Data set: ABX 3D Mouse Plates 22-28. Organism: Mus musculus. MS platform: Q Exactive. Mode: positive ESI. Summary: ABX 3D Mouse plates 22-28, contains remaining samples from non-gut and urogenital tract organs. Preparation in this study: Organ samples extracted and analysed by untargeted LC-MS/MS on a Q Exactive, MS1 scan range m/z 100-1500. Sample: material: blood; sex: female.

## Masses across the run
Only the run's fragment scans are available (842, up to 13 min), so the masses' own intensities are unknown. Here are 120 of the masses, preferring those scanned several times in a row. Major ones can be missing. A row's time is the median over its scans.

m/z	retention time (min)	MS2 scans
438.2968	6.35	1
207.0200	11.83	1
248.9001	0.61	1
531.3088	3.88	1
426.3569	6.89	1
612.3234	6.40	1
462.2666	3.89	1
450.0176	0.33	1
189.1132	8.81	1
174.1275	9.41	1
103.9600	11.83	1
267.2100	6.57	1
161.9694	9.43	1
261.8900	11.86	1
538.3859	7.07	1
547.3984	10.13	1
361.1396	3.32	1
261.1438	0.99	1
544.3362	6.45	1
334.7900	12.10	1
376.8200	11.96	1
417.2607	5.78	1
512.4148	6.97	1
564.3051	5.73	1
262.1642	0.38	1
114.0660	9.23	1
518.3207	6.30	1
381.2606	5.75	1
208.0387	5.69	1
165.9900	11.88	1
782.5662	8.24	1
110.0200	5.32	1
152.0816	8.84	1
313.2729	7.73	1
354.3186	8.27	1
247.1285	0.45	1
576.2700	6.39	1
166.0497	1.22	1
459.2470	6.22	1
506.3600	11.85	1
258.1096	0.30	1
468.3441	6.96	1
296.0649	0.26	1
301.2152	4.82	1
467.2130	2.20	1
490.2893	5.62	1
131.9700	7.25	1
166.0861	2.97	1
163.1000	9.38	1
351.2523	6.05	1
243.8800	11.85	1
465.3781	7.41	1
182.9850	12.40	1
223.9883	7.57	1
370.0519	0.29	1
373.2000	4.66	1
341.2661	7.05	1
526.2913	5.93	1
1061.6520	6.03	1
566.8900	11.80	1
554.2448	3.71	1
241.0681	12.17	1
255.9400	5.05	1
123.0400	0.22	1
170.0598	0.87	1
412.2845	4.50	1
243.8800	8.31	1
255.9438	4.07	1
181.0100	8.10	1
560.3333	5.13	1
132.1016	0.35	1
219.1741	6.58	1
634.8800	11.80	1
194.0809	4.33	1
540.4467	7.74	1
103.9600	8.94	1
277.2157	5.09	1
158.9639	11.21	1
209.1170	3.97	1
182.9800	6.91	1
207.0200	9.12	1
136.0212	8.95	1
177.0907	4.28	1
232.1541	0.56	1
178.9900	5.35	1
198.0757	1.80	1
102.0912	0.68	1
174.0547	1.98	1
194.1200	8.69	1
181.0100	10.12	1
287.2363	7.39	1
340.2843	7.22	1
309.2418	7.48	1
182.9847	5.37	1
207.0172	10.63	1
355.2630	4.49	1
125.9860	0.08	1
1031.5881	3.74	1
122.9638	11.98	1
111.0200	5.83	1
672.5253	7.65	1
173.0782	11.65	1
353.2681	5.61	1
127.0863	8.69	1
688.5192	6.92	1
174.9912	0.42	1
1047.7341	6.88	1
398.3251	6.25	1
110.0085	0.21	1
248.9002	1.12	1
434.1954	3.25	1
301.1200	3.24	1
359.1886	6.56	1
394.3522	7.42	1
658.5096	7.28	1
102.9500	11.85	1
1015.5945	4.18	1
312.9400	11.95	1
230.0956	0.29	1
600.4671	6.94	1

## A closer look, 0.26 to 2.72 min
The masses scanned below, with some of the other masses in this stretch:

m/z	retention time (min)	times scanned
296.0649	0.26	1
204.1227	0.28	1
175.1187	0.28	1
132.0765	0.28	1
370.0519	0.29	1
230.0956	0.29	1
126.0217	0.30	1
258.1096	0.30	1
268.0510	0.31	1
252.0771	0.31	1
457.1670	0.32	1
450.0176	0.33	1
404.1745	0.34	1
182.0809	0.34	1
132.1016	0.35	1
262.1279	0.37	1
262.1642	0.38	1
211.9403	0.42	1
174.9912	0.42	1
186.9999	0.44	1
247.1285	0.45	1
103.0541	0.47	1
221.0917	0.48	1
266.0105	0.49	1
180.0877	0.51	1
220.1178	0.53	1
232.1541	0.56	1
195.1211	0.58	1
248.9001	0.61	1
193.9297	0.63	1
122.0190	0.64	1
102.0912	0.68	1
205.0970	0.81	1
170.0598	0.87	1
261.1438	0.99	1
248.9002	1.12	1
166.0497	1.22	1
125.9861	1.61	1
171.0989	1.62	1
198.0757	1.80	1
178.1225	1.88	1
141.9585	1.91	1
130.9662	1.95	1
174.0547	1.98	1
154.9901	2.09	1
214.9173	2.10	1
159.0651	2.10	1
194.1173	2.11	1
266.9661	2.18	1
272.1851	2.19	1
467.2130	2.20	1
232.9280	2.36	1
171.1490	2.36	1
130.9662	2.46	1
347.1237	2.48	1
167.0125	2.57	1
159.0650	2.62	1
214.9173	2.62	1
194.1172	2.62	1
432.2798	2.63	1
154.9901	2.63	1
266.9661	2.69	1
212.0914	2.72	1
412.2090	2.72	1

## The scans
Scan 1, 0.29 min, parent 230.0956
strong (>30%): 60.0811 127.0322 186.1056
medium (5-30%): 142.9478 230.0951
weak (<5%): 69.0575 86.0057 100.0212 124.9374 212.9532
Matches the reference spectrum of Ergothioneine. Formula C9H15N3O2S, ion [M+H]+, structure C[N+](C)(C)C(Cc1c[nH]c(=S)[nH]1)C(=O)[O-].
Peaks: m/z 60.0811 C3H10N+ protonated trimethylamine | m/z 86.0057 C3H4NS+ (loss of C6H12N2O2) | m/z 100.0212 C4H6NS+ (loss of C5H10N2O2) | m/z 127.0322 C5H7N2S+ (loss of C4H9NO2) | m/z 186.1056 C8H16N3S+ (loss of CO2) | m/z 230.0951 C9H16N3O2S+ (precursor)

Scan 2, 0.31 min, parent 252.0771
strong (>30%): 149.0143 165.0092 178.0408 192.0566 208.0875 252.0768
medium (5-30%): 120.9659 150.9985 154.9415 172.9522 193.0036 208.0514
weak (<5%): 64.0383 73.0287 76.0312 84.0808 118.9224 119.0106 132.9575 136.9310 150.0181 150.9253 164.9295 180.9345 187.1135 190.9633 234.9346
Comes out with scan 1, and the two masses fit one molecule, C9H15N3O2S, as [M+H]+ there and [M+Na]+ here. Tentatively Ergothioneine, C[N+](C)(C)C(Cc1cnc([S-])[nH]1)C(=O)O (C9H15N3O2S, [M+Na]+). (p = 0.50).
Chance of each structure for C9H15N3O2S [M+Na]+: Ergothioneine, C[N+](C)(C)C(Cc1cnc([S-])[nH]1)C(=O)O, p=50% | none of these, p=50%
Peaks: m/z 84.0808 C5H10N+ (loss of C4H5N2NaO2S) | m/z 149.0143 C5H6N2NaS+ (loss of C4H9NO2) | m/z 165.0092 C5H6N2NaOS+ (loss of C4H9NO) | m/z 178.0408 C6H9N3NaS+ (loss of C3H6O2) | m/z 192.0566 C7H11N3NaS+ (loss of C2H4O2) | m/z 193.0036 C6H6N2NaO2S+ (loss of C3H9N) | m/z 208.0514 C7H11N3NaOS+ (loss of C2H4O) | m/z 208.0875 C8H15N3NaS+ (loss of CO2) | m/z 252.0768 C9H15N3NaO2S+ (precursor)

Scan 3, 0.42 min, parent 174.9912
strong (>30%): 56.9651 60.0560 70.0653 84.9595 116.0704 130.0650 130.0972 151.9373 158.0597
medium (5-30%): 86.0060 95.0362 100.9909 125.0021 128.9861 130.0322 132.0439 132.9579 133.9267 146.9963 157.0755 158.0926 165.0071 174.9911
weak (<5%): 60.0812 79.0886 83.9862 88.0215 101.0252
Probably not a sample metabolite as such: calcium adduct ion, CaC4H7O5+. A better scan would help confirm this. (p = 0.91)

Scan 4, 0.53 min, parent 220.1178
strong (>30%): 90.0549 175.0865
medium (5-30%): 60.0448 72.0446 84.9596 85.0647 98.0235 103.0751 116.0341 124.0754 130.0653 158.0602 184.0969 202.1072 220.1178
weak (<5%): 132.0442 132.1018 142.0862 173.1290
[M+H]+ of C9H17NO5, probably pantothenic acid, CC(C)(CO)C(O)C(=O)NCCC(=O)O. (p = 0.85). Likely class: Organooxygen compounds.
Chance of each structure for C9H17NO5 [M+H]+: pantothenic acid, CC(C)(CO)C(O)C(=O)NCCC(=O)O, p=85% | none of these, p=15%
Peaks: m/z 60.0448 C2H6NO+ (loss of C7H12O4) | m/z 72.0446 C3H6NO+ (loss of C6H12O4) | m/z 85.0647 C5H9O+ (loss of C4H9NO4) | m/z 90.0549 C3H8NO2+ (loss of C6H10O3) | m/z 98.0235 C4H4NO2+ | m/z 103.0751 C5H11O2+ (loss of C4H7NO3) | m/z 116.0341 C4H6NO3+ (loss of C5H12O2) | m/z 124.0754 C7H10NO+ | m/z 130.0653 C9H8N+ | m/z 184.0969 C9H14NO3+ (loss of 2 H2O) | m/z 202.1072 C9H16NO4+ (loss of H2O) | m/z 220.1178 C9H18NO5+ (precursor)

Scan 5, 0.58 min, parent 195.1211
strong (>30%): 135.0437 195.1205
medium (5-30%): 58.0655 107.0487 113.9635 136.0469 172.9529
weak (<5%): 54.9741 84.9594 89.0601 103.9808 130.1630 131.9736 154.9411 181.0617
Tentatively (4-carboxyphenyl)methyl-trimethylazanium, C[N+](C)(C)Cc1ccc(C(=O)O)cc1 (C11H16NO2, [M]+). The selected precursor is its M+1 isotope peak. (p = 0.52)

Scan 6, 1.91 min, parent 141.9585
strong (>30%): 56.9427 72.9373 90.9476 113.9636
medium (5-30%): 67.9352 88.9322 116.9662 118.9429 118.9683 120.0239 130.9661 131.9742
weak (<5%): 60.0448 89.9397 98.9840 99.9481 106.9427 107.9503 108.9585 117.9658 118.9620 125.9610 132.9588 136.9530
Likely inorganic or metal-containing ion. (p = 0.80)

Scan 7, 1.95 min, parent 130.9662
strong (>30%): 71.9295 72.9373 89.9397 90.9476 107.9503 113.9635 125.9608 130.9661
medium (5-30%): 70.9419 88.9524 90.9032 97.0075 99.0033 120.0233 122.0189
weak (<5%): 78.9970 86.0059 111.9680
Probably not a sample metabolite as such: iron adduct ion, FeC2H5NO2+. (p = 0.97)

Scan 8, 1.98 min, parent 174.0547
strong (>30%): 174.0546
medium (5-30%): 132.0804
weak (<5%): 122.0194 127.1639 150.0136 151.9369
Ion formula C10H8NO2+; adduct and structure open. A better scan would help confirm this.

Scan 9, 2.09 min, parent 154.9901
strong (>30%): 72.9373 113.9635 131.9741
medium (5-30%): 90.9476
Likely inorganic or metal-containing ion. (p = 0.80)

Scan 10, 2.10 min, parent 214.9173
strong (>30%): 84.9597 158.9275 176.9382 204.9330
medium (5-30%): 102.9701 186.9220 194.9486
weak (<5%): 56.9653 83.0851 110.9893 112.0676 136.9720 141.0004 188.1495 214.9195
Likely inorganic or metal-containing ion. (p = 0.80)

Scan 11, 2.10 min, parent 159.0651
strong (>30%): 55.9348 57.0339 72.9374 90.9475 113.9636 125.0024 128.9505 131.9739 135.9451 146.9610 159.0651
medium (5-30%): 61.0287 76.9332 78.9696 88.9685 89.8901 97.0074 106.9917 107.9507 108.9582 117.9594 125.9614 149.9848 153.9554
Best ion formula, uncertain: C7H11O4+. A better scan would help confirm this. Much of the strong signal is not assigned to this ion.

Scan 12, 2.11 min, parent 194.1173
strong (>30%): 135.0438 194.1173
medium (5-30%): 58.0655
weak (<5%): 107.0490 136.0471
Tentatively (4-carboxyphenyl)methyl-trimethylazanium, C[N+](C)(C)Cc1ccc(C(=O)O)cc1 (C11H16NO2, [M]+). (p = 0.58).
Chance of each structure for C11H16NO2 [M]+: (4-carboxyphenyl)methyl-trimethylazanium, C[N+](C)(C)Cc1ccc(C(=O)O)cc1, p=58% | (3-carboxyphenyl)methyl-trimethylazanium, C[N+](C)(C)Cc1cccc(C(=O)O)c1, p=6% | none of these, p=36%
Peaks: m/z 58.0655 C3H8N+ (loss of C8H8O2) | m/z 107.0490 C7H7O+ (loss of C4H9NO) | m/z 135.0438 C8H7O2+ (loss of C3H9N) | m/z 194.1173 C11H16NO2+ (precursor)

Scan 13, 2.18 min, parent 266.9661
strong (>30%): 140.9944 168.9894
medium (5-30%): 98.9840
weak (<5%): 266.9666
[M+H]+ of C3H8O10P2, probably 2,3-Bisphosphoglyceric acid, O=C(O)C(COP(=O)(O)O)OP(=O)(O)O. (p = 0.77).
Chance of each structure for C3H8O10P2 [M+H]+: 2,3-Bisphosphoglyceric acid, O=C(O)C(COP(=O)(O)O)OP(=O)(O)O, p=77% | 1,3-Bisphosphoglyceric acid, O=C(OP(=O)(O)O)C(O)COP(=O)(O)O, p=9% | (1,2-dihydroxy-3-oxo-3-phosphonooxypropyl)phosphonic acid, O=C(OP(=O)(O)O)C(O)C(O)P(=O)(O)O, p=3% | none of these, p=11%
Peaks: m/z 98.9840 H4O4P+ (loss of C3H5O6P) | m/z 140.9944 C2H6O5P+ (loss of CH3O5P) | m/z 168.9894 C3H6O6P+ (loss of H3PO4) | m/z 266.9666 C3H9O10P2+ (precursor)

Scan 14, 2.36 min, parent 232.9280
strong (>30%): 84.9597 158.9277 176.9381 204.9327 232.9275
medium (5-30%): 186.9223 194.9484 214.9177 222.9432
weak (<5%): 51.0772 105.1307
Likely inorganic or metal-containing ion. (p = 0.80)

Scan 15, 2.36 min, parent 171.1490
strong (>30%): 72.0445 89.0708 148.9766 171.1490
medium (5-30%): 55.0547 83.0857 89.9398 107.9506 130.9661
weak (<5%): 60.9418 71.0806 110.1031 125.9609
Tentatively 3-Cyclohexyl-1,1-dimethylurea, CN(C)C(=O)NC1CCCCC1 (C9H18N2O, [M+H]+). (p = 0.59).
Chance of each structure for C9H18N2O [M+H]+: 3-Cyclohexyl-1,1-dimethylurea, CN(C)C(=O)NC1CCCCC1, p=59% | none of these, p=41%
Peaks: m/z 55.0547 C4H7+ (loss of C5H12N2O) | m/z 72.0445 C3H6NO+ (loss of C6H13N) | m/z 83.0857 C6H11+ (loss of C3H8N2O) | m/z 89.0708 C3H9N2O+ (loss of C6H10) | m/z 171.1490 C9H19N2O+ (precursor)

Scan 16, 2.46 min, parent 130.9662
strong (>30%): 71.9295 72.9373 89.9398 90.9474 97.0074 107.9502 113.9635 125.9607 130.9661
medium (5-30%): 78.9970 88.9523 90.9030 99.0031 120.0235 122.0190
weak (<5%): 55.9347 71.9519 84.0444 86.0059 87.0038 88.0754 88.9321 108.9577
Probably not a sample metabolite as such: iron adduct ion, FeC2H5NO2+. (p = 0.97)

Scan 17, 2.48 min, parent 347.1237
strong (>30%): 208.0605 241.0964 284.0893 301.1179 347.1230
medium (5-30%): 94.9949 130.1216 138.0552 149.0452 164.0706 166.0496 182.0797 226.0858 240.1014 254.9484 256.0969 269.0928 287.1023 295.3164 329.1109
Best ion formula, uncertain: C17H19N2O6+. (p = 0.84).
Peaks: m/z 138.0552 C7H8NO2+ | m/z 149.0452 C5H9O5+ (loss of C12H10N2O) | m/z 164.0706 C9H10NO2+ (loss of C8H9NO4) | m/z 166.0496 C8H8NO3+ (loss of C9H11NO3) | m/z 208.0605 C10H10NO4+ (loss of C7H9NO2) | m/z 226.0858 C14H12NO2+ (loss of C3H7NO4) | m/z 240.1014 C15H14NO2+ (loss of C2H5NO4) | m/z 241.0964 C14H13N2O2+ (loss of C3H6O4) | m/z 256.0969 C15H14NO3+ (loss of C2H5NO3) | m/z 287.1023 C15H15N2O4+ (loss of C2H4O2) | m/z 301.1179 C16H17N2O4+ (loss of CH2O2) | m/z 347.1230 C17H19N2O6+ (precursor)

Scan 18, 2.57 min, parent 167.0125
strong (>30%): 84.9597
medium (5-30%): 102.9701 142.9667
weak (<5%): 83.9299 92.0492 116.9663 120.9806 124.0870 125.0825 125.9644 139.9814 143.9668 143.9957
Probably not a sample metabolite as such: calcium adduct ion, CaC5H7N2O2+. (p = 0.86)

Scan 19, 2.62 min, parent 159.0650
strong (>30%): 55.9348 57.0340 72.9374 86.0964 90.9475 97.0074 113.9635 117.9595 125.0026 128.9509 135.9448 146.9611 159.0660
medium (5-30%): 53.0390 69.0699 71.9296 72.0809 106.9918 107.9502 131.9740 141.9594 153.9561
Small ions: 69.0699 C5H9+, 53.0390 C4H5+. Formula: undetermined. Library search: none.

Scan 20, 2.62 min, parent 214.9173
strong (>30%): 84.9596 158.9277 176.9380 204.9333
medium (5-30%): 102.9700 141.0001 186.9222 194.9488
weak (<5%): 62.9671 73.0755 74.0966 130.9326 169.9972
Likely inorganic or metal-containing ion. (p = 0.80)

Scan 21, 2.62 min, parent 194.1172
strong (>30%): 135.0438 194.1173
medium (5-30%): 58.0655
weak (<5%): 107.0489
Tentatively (4-carboxyphenyl)methyl-trimethylazanium, C[N+](C)(C)Cc1ccc(C(=O)O)cc1 (C11H16NO2, [M]+). (p = 0.58).
Chance of each structure for C11H16NO2 [M]+: (4-carboxyphenyl)methyl-trimethylazanium, C[N+](C)(C)Cc1ccc(C(=O)O)cc1, p=58% | (3-carboxyphenyl)methyl-trimethylazanium, C[N+](C)(C)Cc1cccc(C(=O)O)c1, p=6% | none of these, p=36%
Peaks: m/z 58.0655 C3H8N+ (loss of C8H8O2) | m/z 107.0489 C7H7O+ (loss of C4H9NO) | m/z 135.0438 C8H7O2+ (loss of C3H9N) | m/z 194.1173 C11H16NO2+ (precursor)

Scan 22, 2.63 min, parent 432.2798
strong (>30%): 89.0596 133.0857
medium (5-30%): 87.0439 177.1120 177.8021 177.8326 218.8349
[M+NH4]+ of C18H38O10, probably Nonaethylene glycol, OCCOCCOCCOCCOCCOCCOCCOCCOCCO. (p = 0.86).
Chance of each structure for C18H38O10 [M+NH4]+: Nonaethylene glycol, OCCOCCOCCOCCOCCOCCOCCOCCOCCO, p=86% | none of these, p=14%
Peaks: m/z 87.0439 C4H7O2+ | m/z 89.0596 C4H9O2+ | m/z 133.0857 C6H13O3+ | m/z 177.1120 C8H17O4+

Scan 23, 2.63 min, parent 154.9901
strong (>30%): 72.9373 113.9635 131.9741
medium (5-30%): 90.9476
Likely inorganic or metal-containing ion. (p = 0.80)

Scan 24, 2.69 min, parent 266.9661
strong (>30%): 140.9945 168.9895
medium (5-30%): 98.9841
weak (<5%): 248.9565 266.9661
[M+H]+ of C3H8O10P2, probably 2,3-Bisphosphoglyceric acid, O=C(O)C(COP(=O)(O)O)OP(=O)(O)O. (p = 0.77).
Chance of each structure for C3H8O10P2 [M+H]+: 2,3-Bisphosphoglyceric acid, O=C(O)C(COP(=O)(O)O)OP(=O)(O)O, p=77% | 1,3-Bisphosphoglyceric acid, O=C(OP(=O)(O)O)C(O)COP(=O)(O)O, p=9% | (1,2-dihydroxy-3-oxo-3-phosphonooxypropyl)phosphonic acid, O=C(OP(=O)(O)O)C(O)C(O)P(=O)(O)O, p=3% | none of these, p=11%
Peaks: m/z 98.9841 H4O4P+ (loss of C3H5O6P) | m/z 140.9945 C2H6O5P+ (loss of CH3O5P) | m/z 168.9895 C3H6O6P+ (loss of H3PO4) | m/z 248.9565 C3H7O9P2+ (loss of H2O) | m/z 266.9661 C3H9O10P2+ (precursor)

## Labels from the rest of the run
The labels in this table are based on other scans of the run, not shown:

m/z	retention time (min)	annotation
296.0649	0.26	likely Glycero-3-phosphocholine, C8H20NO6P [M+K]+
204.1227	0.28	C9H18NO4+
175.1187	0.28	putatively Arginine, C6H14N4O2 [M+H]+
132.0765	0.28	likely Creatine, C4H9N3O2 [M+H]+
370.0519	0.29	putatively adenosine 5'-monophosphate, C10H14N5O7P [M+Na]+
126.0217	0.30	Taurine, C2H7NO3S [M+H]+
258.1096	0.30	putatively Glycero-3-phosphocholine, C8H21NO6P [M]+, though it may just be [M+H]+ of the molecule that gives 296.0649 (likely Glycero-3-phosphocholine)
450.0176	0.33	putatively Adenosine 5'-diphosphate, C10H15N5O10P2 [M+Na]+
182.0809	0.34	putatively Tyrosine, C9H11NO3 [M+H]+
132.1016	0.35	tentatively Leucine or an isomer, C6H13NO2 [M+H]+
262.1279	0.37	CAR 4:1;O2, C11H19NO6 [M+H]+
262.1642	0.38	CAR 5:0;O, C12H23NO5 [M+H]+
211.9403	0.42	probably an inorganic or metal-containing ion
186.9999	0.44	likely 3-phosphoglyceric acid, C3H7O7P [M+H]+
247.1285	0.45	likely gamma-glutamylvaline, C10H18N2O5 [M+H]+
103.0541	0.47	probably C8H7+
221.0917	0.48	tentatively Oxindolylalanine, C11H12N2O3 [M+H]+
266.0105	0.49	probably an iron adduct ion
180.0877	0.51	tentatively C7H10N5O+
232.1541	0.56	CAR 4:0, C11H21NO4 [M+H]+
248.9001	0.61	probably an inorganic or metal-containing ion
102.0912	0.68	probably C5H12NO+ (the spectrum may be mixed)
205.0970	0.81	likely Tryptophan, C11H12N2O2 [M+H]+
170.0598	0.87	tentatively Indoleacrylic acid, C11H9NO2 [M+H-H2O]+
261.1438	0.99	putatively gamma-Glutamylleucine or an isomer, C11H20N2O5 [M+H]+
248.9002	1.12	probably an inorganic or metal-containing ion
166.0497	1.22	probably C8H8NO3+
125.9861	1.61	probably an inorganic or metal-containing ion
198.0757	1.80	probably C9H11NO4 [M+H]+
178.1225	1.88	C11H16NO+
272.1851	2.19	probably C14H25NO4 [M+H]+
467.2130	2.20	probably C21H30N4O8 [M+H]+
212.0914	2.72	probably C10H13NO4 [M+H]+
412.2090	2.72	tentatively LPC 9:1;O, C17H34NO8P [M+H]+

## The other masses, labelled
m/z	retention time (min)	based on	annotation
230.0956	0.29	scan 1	putatively Ergothioneine, C9H15N3O2S [M+H]+
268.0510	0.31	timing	probably [M+K]+ of the molecule that gives 230.0956 (putatively Ergothioneine)
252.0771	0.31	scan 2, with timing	probably [M+Na]+ of the molecule that gives 230.0956 (putatively Ergothioneine)
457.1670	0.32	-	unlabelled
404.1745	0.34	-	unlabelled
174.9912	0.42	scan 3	probably a calcium adduct ion
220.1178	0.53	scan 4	likely pantothenic acid, C9H17NO5 [M+H]+
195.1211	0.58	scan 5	perhaps an isotope peak of C11H16NO2+
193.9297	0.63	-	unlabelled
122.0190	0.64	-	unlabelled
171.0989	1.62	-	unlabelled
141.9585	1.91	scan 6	probably an inorganic or metal-containing ion
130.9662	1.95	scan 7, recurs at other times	probably an iron adduct ion (perhaps background, or a peak's tail)
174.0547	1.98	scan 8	probably C10H8NO2+
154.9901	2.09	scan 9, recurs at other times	probably an inorganic or metal-containing ion (perhaps background, or a peak's tail)
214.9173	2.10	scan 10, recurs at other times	probably an inorganic or metal-containing ion (perhaps background, or a peak's tail)
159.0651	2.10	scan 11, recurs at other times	tentatively C7H11O4+ (the spectrum may be mixed) (perhaps background, or a peak's tail)
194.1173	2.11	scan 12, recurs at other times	tentatively (4-carboxyphenyl)methyl-trimethylazanium, C11H16NO2 [M]+, usually a lab contaminant (perhaps background, or a peak's tail)
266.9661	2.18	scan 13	likely 2,3-Bisphosphoglyceric acid, C3H8O10P2 [M+H]+
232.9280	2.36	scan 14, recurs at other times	probably an inorganic or metal-containing ion (perhaps background, or a peak's tail)
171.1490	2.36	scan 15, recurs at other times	tentatively 3-Cyclohexyl-1,1-dimethylurea, C9H18N2O [M+H]+ (perhaps background, or a peak's tail)
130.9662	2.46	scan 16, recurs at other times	probably an iron adduct ion (perhaps background, or a peak's tail)
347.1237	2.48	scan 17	tentatively C17H19N2O6+
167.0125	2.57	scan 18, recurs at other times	probably a calcium adduct ion (perhaps background, or a peak's tail)
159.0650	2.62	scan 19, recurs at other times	unlabelled (perhaps background, or a peak's tail)
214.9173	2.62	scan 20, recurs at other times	probably an inorganic or metal-containing ion (perhaps background, or a peak's tail)
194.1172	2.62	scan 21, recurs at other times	tentatively (4-carboxyphenyl)methyl-trimethylazanium, C11H16NO2 [M]+, usually a lab contaminant (perhaps background, or a peak's tail)
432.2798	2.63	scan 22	likely Nonaethylene glycol, C18H38O10 [M+NH4]+, usually a lab contaminant
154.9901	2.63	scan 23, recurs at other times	probably an inorganic or metal-containing ion (perhaps background, or a peak's tail)
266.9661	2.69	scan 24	likely 2,3-Bisphosphoglyceric acid, C3H8O10P2 [M+H]+

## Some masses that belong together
- At 0.29 min, 3 masses probably come from one molecule, putatively Ergothioneine (C9H15N3O2S): 230.0956 [M+H]+, 252.0771 [M+Na]+ and 268.0510 [M+K]+.